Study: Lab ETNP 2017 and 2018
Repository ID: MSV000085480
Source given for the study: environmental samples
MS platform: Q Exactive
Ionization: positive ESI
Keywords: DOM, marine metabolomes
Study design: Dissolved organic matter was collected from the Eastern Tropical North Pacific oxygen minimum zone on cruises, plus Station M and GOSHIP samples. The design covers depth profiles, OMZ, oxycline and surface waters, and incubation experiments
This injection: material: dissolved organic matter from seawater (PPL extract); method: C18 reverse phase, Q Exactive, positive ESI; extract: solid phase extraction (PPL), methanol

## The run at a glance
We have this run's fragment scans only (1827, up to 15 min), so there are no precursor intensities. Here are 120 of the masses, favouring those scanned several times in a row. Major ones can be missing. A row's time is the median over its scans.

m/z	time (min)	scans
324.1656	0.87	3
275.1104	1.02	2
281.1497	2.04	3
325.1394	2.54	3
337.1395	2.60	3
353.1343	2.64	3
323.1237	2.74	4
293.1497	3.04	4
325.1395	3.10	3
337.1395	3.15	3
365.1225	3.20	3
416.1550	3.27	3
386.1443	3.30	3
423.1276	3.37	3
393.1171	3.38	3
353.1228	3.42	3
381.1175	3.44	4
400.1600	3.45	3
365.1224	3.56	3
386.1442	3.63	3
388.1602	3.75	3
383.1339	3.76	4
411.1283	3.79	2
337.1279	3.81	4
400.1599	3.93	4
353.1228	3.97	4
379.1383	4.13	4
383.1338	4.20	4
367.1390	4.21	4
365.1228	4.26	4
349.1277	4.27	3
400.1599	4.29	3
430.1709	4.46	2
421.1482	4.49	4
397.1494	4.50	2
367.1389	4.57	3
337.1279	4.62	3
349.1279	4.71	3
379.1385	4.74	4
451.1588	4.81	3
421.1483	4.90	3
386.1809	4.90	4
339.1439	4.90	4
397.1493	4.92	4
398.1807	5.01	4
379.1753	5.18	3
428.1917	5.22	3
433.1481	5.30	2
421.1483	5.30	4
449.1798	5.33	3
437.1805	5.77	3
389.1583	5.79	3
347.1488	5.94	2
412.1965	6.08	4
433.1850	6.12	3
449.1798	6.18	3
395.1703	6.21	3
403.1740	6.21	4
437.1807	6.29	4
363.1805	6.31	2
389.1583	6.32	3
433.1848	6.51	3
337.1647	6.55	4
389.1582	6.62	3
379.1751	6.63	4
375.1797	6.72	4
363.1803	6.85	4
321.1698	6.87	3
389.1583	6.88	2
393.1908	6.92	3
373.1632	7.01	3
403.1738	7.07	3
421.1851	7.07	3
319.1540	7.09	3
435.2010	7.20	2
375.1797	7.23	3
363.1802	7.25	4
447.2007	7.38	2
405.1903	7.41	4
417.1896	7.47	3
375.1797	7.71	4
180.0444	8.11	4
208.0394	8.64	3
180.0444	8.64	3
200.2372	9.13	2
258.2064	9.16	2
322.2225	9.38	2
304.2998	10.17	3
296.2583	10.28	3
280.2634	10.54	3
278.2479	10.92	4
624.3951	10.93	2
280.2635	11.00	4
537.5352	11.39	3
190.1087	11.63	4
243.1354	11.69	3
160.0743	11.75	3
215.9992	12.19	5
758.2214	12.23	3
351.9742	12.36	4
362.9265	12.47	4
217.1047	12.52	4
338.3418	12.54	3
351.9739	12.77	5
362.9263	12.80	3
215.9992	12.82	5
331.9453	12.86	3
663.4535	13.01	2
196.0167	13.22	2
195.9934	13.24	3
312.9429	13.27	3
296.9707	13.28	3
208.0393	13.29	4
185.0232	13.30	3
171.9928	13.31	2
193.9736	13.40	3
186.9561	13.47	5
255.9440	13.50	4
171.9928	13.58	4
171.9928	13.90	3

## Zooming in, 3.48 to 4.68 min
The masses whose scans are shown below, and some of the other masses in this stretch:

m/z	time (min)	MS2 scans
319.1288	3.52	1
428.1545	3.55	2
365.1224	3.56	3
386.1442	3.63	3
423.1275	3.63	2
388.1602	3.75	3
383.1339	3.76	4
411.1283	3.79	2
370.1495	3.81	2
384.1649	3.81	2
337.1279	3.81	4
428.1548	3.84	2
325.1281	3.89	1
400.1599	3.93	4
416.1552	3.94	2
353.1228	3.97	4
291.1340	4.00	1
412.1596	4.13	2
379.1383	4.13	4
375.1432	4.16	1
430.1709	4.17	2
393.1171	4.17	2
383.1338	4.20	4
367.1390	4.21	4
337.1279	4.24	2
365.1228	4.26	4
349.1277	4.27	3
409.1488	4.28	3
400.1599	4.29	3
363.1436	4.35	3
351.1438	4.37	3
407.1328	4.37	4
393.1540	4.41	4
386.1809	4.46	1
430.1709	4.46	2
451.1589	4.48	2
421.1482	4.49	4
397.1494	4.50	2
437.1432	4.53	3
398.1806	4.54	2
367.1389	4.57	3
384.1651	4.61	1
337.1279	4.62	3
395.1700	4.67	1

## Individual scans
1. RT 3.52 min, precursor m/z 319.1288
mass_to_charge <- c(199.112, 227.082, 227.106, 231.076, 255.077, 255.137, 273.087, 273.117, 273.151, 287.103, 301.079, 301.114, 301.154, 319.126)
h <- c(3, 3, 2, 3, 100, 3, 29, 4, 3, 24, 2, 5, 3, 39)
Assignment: Ion formula probably C16H19N2O5+. (p = 0.72).
Peak assignments: 255.077: C14H11N2O3+; 273.087: C14H13N2O4+ (loss of C2H6O); 287.103: C15H15N2O4+ (loss of CH4O); 319.126: C16H19N2O5+ (precursor)

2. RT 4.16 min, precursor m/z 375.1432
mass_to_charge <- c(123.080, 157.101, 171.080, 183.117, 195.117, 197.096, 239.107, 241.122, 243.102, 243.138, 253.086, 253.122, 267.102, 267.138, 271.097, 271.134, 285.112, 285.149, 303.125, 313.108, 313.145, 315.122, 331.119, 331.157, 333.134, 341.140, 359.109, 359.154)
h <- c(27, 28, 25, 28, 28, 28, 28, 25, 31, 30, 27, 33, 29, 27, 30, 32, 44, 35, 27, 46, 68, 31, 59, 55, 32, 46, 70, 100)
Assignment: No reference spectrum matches. No formula scored well. Precursor loses C2H2O to 333.134, C2H4O2 to 315.122, C5H8O4 to 243.102. Low-mass fragments fit 157.101 C12H13+, 123.080 C8H11O+.

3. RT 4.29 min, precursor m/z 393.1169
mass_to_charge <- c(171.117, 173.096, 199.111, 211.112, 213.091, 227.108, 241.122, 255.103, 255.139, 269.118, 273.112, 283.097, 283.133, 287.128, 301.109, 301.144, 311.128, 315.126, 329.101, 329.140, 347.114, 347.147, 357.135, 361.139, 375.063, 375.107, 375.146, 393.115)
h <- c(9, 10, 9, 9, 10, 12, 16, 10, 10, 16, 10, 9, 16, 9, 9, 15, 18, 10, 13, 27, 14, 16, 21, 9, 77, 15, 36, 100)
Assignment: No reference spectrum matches. No formula scored well. Precursor loses H2O to 375.107, CH2O2 + H2O to 329.101. Low-mass fragments fit 171.117 C13H15+.

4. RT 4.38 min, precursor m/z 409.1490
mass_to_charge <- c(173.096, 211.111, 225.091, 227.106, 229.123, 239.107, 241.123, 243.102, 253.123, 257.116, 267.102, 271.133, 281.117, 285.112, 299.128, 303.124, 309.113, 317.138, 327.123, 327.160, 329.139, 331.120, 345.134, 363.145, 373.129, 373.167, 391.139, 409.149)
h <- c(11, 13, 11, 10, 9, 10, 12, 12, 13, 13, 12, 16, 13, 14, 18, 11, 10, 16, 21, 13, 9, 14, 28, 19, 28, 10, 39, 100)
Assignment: [M+H]+ of C20H24O9; a weak lead is Eurycomanone, C=C1C(O)C2(O)OCC34C(CC5C(C)=CC(=O)C(O)C5(C)C23)OC(=O)C(O)C14O or something close to it. (p = 0.57).
Candidates for C20H24O9 [M+H]+, with the chance of each: Eurycomanone, C=C1C(O)C2(O)OCC34C(CC5C(C)=CC(=O)C(O)C5(C)C23)OC(=O)C(O)C14O, p=0.19; CC1C(=O)OC2C(O)C34C5CC(C(C)(C)C)C36CC(=O)OC6OC4(C(=O)O5)C12O, p=0.09; CC1=CC(=O)C(O)C2(C)C1CC1OC(=O)C(O)C3(O)C(C)C4(O)C(=O)OCC13C42, p=0.07; something else, p=0.65
Peak assignments: 173.096: C12H13O+; 211.111: C15H15O+ (loss of C5H10O8); 225.091: C15H13O2+ (loss of C5H12O7); 227.106: C15H15O2+ (loss of C5H10O7); 229.123: C15H17O2+ (loss of C5H8O7); 239.107: C16H15O2+ (loss of C4H10O7); 241.123: C16H17O2+ (loss of C4H8O7); 243.102: C15H15O3+ (loss of C5H10O6); 253.123: C17H17O2+ (loss of C3H8O7); 267.102: C17H15O3+; 271.133: C17H19O3+ (loss of C3H6O6); 281.117: C18H17O3+; 285.112: C17H17O4+ (loss of C3H8O5); 299.128: C18H19O4+ (loss of C2H6O5); 303.124: C17H19O5+ (loss of C3H6O4); 309.113: C19H17O4+; 317.138: C18H21O5+ (loss of C2H4O4); 327.123: C19H19O5+; 329.139: C19H21O5+ (loss of CH4O4); 345.134: C19H21O6+ (loss of CH2O2 + H2O); 373.129: C20H21O7+ (loss of 2 H2O); 391.139: C20H23O8+ (loss of H2O); 409.149: C20H25O9+ (precursor)

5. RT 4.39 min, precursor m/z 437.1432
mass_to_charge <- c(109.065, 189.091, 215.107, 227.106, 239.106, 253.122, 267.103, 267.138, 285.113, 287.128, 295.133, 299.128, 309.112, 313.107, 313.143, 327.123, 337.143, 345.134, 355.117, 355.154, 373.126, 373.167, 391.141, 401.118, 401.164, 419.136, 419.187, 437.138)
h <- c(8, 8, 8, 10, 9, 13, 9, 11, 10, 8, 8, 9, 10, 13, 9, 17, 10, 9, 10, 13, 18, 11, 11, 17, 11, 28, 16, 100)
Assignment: Likely metal adduct ion. (p = 0.80)

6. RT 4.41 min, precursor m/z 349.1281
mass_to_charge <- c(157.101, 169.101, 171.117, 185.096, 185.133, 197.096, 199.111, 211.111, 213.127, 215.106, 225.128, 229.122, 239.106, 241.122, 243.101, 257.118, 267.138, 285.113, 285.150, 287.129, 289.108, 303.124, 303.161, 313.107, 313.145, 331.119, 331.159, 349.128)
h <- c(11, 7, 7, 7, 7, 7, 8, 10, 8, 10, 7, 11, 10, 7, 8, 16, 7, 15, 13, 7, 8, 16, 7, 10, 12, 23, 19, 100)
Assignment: C18H21O7+; most likely C18H20O7 as [M+H]+. No structure assigned. (p = 0.80).
Peak assignments: 157.101: C12H13+ (loss of C6H8O7); 169.101: C13H13+ (loss of C5H8O7); 171.117: C13H15+ (loss of C5H6O7); 185.096: C13H13O+ (loss of C5H8O6); 185.133: C14H17+ (loss of C4H4O7); 197.096: C14H13O+ (loss of C4H8O6); 199.111: C14H15O+ (loss of C4H6O6); 211.111: C15H15O+ (loss of C3H6O6); 213.127: C15H17O+ (loss of C3H4O6); 215.106: C14H15O2+ (loss of C4H6O5); 225.128: C16H17O+ (loss of C2H4O6); 229.122: C15H17O2+ (loss of C3H4O5); 241.122: C16H17O2+ (loss of C2H4O5); 243.101: C15H15O3+ (loss of C3H6O4); 257.118: C16H17O3+ (loss of C2H4O4); 285.113: C17H17O4+ (loss of CH2O2 + H2O); 287.129: C17H19O4+ (loss of CH2O3); 289.108: C16H17O5+ (loss of C2H4O2); 313.107: C18H17O5+ (loss of 2 H2O); 349.128: C18H21O7+ (precursor)

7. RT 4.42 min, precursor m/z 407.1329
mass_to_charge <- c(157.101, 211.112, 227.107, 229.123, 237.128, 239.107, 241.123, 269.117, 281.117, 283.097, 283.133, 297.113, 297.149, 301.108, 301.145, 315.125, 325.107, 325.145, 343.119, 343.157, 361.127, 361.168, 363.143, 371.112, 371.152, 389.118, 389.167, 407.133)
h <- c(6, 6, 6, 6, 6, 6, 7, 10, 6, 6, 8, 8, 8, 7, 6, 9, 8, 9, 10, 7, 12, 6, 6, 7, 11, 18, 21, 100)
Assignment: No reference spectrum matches. No formula scored well. Precursor loses 2 H2O to 371.112, CO2 to 363.143, CH2O2 to 361.127. Low-mass fragments fit 157.101 C12H13+.

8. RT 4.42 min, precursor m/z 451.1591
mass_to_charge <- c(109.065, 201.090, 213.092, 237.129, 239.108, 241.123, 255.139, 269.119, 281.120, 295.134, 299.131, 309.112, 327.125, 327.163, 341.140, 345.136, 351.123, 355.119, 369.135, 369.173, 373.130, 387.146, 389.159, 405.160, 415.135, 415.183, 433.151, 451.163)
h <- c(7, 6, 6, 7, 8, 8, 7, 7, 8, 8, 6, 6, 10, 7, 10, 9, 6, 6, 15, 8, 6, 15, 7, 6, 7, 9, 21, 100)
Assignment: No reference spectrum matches. No formula scored well. Precursor loses HCl to 415.183. Low-mass fragments fit 109.065 C7H9O+.

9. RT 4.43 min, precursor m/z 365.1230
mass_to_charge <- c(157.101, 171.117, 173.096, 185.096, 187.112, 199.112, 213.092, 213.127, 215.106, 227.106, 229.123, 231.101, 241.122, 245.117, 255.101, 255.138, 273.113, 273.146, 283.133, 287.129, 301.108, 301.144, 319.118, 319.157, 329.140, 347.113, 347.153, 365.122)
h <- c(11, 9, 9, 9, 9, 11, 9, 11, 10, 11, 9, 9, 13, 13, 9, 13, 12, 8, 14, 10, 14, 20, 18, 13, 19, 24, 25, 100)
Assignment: Ion formula probably C18H21O8+. A better scan would help confirm this. (p = 0.69).
Peak assignments: 157.101: C12H13+; 171.117: C13H15+ (loss of C5H6O8); 173.096: C12H13O+ (loss of C6H8O7); 185.096: C13H13O+ (loss of C5H8O7); 187.112: C13H15O+ (loss of C5H6O7); 199.112: C14H15O+ (loss of C4H6O7); 213.092: C14H13O2+ (loss of C4H8O6); 213.127: C15H17O+ (loss of C3H4O7); 215.106: C14H15O2+ (loss of C4H6O6); 227.106: C15H15O2+ (loss of C3H6O6); 229.123: C15H17O2+ (loss of C3H4O6); 231.101: C14H15O3+ (loss of C4H6O5); 241.122: C16H17O2+ (loss of C2H4O6); 245.117: C15H17O3+ (loss of C3H4O5); 255.101: C16H15O3+ (loss of C2H6O5); 273.113: C16H17O4+ (loss of C2H4O4); 301.108: C17H17O5+ (loss of CH2O2 + H2O); 319.118: C17H19O6+ (loss of CH2O2); 347.113: C18H19O7+ (loss of H2O); 365.122: C18H21O8+ (precursor)

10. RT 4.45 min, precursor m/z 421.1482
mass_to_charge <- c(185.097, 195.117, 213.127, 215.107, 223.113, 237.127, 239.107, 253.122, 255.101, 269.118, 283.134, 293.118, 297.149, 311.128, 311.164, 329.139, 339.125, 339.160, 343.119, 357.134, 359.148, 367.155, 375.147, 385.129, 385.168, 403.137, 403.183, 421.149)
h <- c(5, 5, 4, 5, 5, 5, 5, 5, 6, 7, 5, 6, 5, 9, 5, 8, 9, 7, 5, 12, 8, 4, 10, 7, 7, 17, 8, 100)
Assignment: Ion formula C21H25O9+; adduct and structure open. (p = 0.92).
Peak assignments: 185.097: C13H13O+; 195.117: C15H15+; 213.127: C15H17O+; 215.107: C14H15O2+; 237.127: C17H17O+ (loss of C4H8O8); 239.107: C16H15O2+ (loss of C5H10O7); 253.122: C17H17O2+ (loss of C4H8O7); 255.101: C16H15O3+ (loss of C5H10O6); 269.118: C17H17O3+ (loss of C4H8O6); 293.118: C19H17O3+; 297.149: C19H21O3+ (loss of C2H4O6); 311.128: C19H19O4+ (loss of C2H6O5); 329.139: C19H21O5+ (loss of C2H4O4); 357.134: C20H21O6+ (loss of CH2O2 + H2O); 385.129: C21H21O7+ (loss of 2 H2O); 421.149: C21H25O9+ (precursor)

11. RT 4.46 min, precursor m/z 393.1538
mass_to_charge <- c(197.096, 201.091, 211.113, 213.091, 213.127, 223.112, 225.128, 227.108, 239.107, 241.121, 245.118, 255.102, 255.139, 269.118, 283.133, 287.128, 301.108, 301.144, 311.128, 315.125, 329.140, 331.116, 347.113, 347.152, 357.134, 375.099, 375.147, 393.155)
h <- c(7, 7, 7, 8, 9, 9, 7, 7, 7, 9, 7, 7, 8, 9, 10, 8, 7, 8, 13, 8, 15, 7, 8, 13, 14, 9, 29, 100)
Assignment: C20H25O8+; most likely C20H24O8 as [M+H]+. No structure assigned. (p = 0.91).
Peak assignments: 197.096: C14H13O+ (loss of C6H12O7); 201.091: C13H13O2+ (loss of C7H12O6); 211.113: C15H15O+ (loss of C5H10O7); 213.091: C14H13O2+ (loss of C6H12O6); 213.127: C15H17O+ (loss of C5H8O7); 223.112: C16H15O+ (loss of C4H10O7); 225.128: C16H17O+ (loss of C4H8O7); 227.108: C15H15O2+ (loss of C5H10O6); 239.107: C16H15O2+ (loss of C4H10O6); 241.121: C16H17O2+ (loss of C4H8O6); 245.118: C15H17O3+ (loss of C5H8O5); 255.102: C16H15O3+ (loss of C4H10O5); 255.139: C17H19O2+ (loss of C3H6O6); 269.118: C17H17O3+ (loss of C3H8O5); 283.133: C18H19O3+ (loss of C2H6O5); 287.128: C17H19O4+ (loss of C3H6O4); 301.144: C18H21O4+ (loss of C2H4O4); 311.128: C19H19O4+; 347.113: C18H19O7+ (loss of C2H6O); 357.134: C20H21O6+ (loss of 2 H2O); 393.155: C20H25O8+ (precursor)

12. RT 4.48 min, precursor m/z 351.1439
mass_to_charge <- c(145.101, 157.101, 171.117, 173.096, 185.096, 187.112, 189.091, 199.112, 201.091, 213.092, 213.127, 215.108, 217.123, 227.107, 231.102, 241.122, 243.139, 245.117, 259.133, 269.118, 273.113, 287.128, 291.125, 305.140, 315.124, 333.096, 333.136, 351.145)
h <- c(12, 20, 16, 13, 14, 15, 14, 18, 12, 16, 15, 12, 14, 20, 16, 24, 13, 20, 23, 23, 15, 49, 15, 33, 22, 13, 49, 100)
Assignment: C18H23O7+; most likely C18H22O7 as [M+H]+. No structure assigned. (p = 0.87).
Peak assignments: 145.101: C11H13+; 157.101: C12H13+ (loss of C6H10O7); 171.117: C13H15+ (loss of C5H8O7); 173.096: C12H13O+ (loss of C6H10O6); 185.096: C13H13O+ (loss of C5H10O6); 187.112: C13H15O+ (loss of C5H8O6); 189.091: C12H13O2+ (loss of C6H10O5); 199.112: C14H15O+ (loss of C4H8O6); 201.091: C13H13O2+ (loss of C5H10O5); 213.092: C14H13O2+ (loss of C4H10O5); 213.127: C15H17O+ (loss of C3H6O6); 215.108: C14H15O2+ (loss of C4H8O5); 217.123: C14H17O2+ (loss of C4H6O5); 227.107: C15H15O2+ (loss of C3H8O5); 231.102: C14H15O3+ (loss of C4H8O4); 241.122: C16H17O2+ (loss of C2H6O5); 243.139: C16H19O2+ (loss of C2H4O5); 245.117: C15H17O3+ (loss of C3H6O4); 259.133: C16H19O3+ (loss of C2H4O4); 269.118: C17H17O3+; 287.128: C17H19O4+ (loss of CH2O2 + H2O); 315.124: C18H19O5+ (loss of 2 H2O); 351.145: C18H23O7+ (precursor)

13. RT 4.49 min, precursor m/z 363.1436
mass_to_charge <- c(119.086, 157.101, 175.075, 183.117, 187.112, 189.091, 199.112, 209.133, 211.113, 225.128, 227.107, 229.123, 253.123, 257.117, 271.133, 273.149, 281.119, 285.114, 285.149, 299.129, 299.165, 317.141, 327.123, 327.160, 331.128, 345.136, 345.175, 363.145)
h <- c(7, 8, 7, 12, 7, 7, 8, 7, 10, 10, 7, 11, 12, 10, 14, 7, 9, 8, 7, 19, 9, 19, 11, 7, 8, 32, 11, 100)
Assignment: C19H23O7+; most likely C19H22O7 as [M+H]+. No structure assigned. (p = 0.83).
Peak assignments: 119.086: C9H11+; 157.101: C12H13+; 175.075: C11H11O2+ (loss of C8H12O5); 183.117: C14H15+ (loss of C5H8O7); 187.112: C13H15O+ (loss of C6H8O6); 189.091: C12H13O2+ (loss of C7H10O5); 199.112: C14H15O+ (loss of C5H8O6); 209.133: C16H17+ (loss of C3H6O7); 211.113: C15H15O+ (loss of C4H8O6); 225.128: C16H17O+ (loss of C3H6O6); 227.107: C15H15O2+ (loss of C4H8O5); 229.123: C15H17O2+ (loss of C4H6O5); 253.123: C17H17O2+ (loss of C2H6O5); 257.117: C16H17O3+ (loss of C3H6O4); 271.133: C17H19O3+ (loss of C2H4O4); 273.149: C17H21O3+ (loss of C2H2O4); 285.149: C18H21O3+ (loss of CH2O4); 299.129: C18H19O4+ (loss of CH2O2 + H2O); 327.123: C19H19O5+ (loss of 2 H2O); 363.145: C19H23O7+ (precursor)

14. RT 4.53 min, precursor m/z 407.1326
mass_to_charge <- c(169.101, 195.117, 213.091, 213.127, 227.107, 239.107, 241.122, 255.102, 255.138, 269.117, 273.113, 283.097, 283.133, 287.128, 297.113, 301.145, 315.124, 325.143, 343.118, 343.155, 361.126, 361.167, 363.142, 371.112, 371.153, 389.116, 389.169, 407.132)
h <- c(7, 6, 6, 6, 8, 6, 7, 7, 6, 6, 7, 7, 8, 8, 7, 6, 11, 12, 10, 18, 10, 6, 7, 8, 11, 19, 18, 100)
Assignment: Ion formula probably C20H23O9+. A better scan would help confirm this. (p = 0.73).
Peak assignments: 169.101: C13H13+; 195.117: C15H15+; 213.091: C14H13O2+ (loss of C6H10O7); 213.127: C15H17O+ (loss of C5H6O8); 227.107: C15H15O2+ (loss of C5H8O7); 239.107: C16H15O2+ (loss of C4H8O7); 241.122: C16H17O2+ (loss of C4H6O7); 255.102: C16H15O3+ (loss of C4H8O6); 255.138: C17H19O2+ (loss of C3H4O7); 269.117: C17H17O3+ (loss of C3H6O6); 273.113: C16H17O4+ (loss of C4H6O5); 283.097: C17H15O4+ (loss of C3H8O5); 283.133: C18H19O3+ (loss of C2H4O6); 287.128: C17H19O4+ (loss of C3H4O5); 343.118: C19H19O6+ (loss of CH2O2 + H2O); 371.112: C20H19O7+ (loss of 2 H2O); 407.132: C20H23O9+ (precursor)

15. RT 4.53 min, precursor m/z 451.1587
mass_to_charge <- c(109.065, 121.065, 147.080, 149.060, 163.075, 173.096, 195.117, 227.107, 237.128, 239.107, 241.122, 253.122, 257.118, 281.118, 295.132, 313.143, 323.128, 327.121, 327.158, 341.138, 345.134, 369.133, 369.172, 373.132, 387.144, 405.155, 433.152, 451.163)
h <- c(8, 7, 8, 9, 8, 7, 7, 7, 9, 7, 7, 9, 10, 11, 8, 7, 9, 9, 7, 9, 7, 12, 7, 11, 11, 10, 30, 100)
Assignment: Ion formula probably C22H27O10+. A better scan would help confirm this. (p = 0.76).
Peak assignments: 109.065: C7H9O+; 121.065: C8H9O+; 147.080: C10H11O+; 149.060: C9H9O2+; 163.075: C10H11O2+; 173.096: C12H13O+; 195.117: C15H15+; 227.107: C15H15O2+; 237.128: C17H17O+; 239.107: C16H15O2+; 241.122: C16H17O2+; 253.122: C17H17O2+ (loss of C5H10O8); 257.118: C16H17O3+ (loss of C6H10O7); 281.118: C18H17O3+ (loss of C4H10O7); 295.132: C19H19O3+ (loss of C3H8O7); 313.143: C19H21O4+ (loss of C3H6O6); 323.128: C20H19O4+; 341.138: C20H21O5+ (loss of C2H6O5); 345.134: C19H21O6+ (loss of C3H6O4); 369.133: C21H21O6+; 387.144: C21H23O7+ (loss of CH2O2 + H2O); 405.155: C21H25O8+ (loss of CH2O2); 451.163: C22H27O10+ (precursor)

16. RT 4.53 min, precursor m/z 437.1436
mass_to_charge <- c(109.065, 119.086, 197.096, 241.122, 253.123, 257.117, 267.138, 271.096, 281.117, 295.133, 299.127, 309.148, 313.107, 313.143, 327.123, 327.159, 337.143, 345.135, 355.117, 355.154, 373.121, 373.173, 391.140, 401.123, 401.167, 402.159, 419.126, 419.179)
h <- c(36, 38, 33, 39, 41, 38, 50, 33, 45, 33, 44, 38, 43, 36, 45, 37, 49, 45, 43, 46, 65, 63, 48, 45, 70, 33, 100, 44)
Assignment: Likely metal adduct ion. (p = 0.66)

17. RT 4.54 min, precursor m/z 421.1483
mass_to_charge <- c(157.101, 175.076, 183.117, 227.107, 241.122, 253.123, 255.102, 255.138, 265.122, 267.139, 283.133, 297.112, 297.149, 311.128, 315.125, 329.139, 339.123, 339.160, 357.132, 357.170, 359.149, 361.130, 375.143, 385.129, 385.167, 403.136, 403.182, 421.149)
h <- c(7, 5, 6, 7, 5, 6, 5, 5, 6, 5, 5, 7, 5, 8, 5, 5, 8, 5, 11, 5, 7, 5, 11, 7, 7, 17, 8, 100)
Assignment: C21H25O9+; most likely C21H24O9 as [M+H]+. No structure assigned. (p = 0.71).
Peak assignments: 157.101: C12H13+; 175.076: C11H11O2+; 183.117: C14H15+; 227.107: C15H15O2+ (loss of C6H10O7); 241.122: C16H17O2+ (loss of C5H8O7); 253.123: C17H17O2+ (loss of C4H8O7); 255.102: C16H15O3+ (loss of C5H10O6); 255.138: C17H19O2+ (loss of C4H6O7); 265.122: C18H17O2+ (loss of C3H8O7); 267.139: C18H19O2+ (loss of C3H6O7); 283.133: C18H19O3+ (loss of C3H6O6); 297.112: C18H17O4+ (loss of C3H8O5); 297.149: C19H21O3+ (loss of C2H4O6); 311.128: C19H19O4+ (loss of C2H6O5); 329.139: C19H21O5+ (loss of C2H4O4); 339.123: C20H19O5+; 359.149: C20H23O6+ (loss of CH2O3); 375.143: C20H23O7+ (loss of CH2O2); 385.129: C21H21O7+ (loss of 2 H2O); 421.149: C21H25O9+ (precursor)

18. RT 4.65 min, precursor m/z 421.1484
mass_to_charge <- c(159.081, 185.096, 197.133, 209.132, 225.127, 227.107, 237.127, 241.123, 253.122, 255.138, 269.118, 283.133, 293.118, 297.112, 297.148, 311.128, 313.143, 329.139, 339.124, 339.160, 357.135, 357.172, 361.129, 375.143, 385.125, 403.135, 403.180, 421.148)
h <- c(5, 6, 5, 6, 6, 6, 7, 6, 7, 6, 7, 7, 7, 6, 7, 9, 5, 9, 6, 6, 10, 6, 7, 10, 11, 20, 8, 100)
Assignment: Ion formula C21H25O9+; adduct and structure open. (p = 0.92).
Peak assignments: 159.081: C11H11O+; 185.096: C13H13O+; 197.133: C15H17+; 209.132: C16H17+; 225.127: C16H17O+ (loss of C5H8O8); 227.107: C15H15O2+ (loss of C6H10O7); 237.127: C17H17O+ (loss of C4H8O8); 241.123: C16H17O2+ (loss of C5H8O7); 253.122: C17H17O2+ (loss of C4H8O7); 255.138: C17H19O2+ (loss of C4H6O7); 269.118: C17H17O3+ (loss of C4H8O6); 283.133: C18H19O3+ (loss of C3H6O6); 293.118: C19H17O3+; 297.112: C18H17O4+ (loss of C3H8O5); 297.148: C19H21O3+ (loss of C2H4O6); 311.128: C19H19O4+ (loss of C2H6O5); 313.143: C19H21O4+ (loss of C2H4O5); 329.139: C19H21O5+ (loss of C2H4O4); 339.124: C20H19O5+; 361.129: C19H21O7+ (loss of C2H4O2); 375.143: C20H23O7+ (loss of CH2O2); 421.148: C21H25O9+ (precursor)

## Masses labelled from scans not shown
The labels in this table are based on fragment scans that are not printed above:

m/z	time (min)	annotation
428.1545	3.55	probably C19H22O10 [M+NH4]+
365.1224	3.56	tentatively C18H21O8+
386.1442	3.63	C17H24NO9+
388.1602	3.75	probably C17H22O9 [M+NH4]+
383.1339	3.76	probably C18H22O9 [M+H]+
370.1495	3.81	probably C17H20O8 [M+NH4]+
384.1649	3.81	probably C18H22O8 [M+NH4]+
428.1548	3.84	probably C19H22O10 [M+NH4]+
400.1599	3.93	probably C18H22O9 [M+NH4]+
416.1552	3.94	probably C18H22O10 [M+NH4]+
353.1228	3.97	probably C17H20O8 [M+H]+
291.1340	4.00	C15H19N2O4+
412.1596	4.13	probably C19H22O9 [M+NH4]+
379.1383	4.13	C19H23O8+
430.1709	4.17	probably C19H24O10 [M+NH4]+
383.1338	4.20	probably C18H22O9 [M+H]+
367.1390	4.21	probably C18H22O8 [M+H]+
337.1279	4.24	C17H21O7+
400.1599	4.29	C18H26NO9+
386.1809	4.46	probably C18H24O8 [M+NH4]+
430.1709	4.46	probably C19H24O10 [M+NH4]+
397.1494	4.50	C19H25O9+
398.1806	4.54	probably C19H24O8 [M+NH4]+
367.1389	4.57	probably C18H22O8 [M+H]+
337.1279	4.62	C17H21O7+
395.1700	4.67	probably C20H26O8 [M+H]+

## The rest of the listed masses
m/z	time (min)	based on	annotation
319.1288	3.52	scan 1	tentatively C16H19N2O5+
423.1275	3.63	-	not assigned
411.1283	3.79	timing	probably [M+H]+ of the molecule that gives 428.1548 (C19H22O10)
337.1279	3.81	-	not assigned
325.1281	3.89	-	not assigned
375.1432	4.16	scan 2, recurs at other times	not assigned (perhaps background, or a peak's tail)
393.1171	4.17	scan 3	not assigned
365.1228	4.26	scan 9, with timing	probably [M+H-H2O]+ of the molecule that gives 383.1338 (C18H22O9)
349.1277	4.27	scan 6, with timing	probably [M+H-H2O]+ of the molecule that gives 367.1390 (C18H22O8)
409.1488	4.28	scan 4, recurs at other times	tentatively Eurycomanone or an isomer, C20H24O9 [M+H]+ (perhaps background, or a peak's tail)
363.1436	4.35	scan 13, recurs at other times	probably C19H22O7 [M+H]+ (perhaps background, or a peak's tail)
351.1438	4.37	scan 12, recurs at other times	probably C18H22O7 [M+H]+ (perhaps background, or a peak's tail)
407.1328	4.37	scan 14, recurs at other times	tentatively C20H23O9+ (perhaps background, or a peak's tail)
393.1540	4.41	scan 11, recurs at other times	probably C20H24O8 [M+H]+ (perhaps background, or a peak's tail)
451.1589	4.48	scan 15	tentatively C22H27O10+
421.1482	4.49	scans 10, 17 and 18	probably C21H24O9 [M+H]+
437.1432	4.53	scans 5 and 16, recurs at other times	probably a metal adduct ion (perhaps background, or a peak's tail)
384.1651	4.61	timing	probably [M+NH4]+ of the molecule that gives 367.1389 (C18H22O8)

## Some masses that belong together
- At 3.84 min, 2 masses probably come from one molecule, C19H22O10: 428.1548 [M+NH4]+ and 411.1283 [M+H]+.
- At 4.20 min, 2 masses probably come from one molecule, C18H22O9: 383.1338 [M+H]+ and 365.1228 [M+H-H2O]+.
- At 4.21 min, 2 masses probably come from one molecule, C18H22O8: 367.1390 [M+H]+ and 349.1277 [M+H-H2O]+.
- At 4.57 min, 2 masses probably come from one molecule, C18H22O8: 367.1389 [M+H]+ and 384.1651 [M+NH4]+.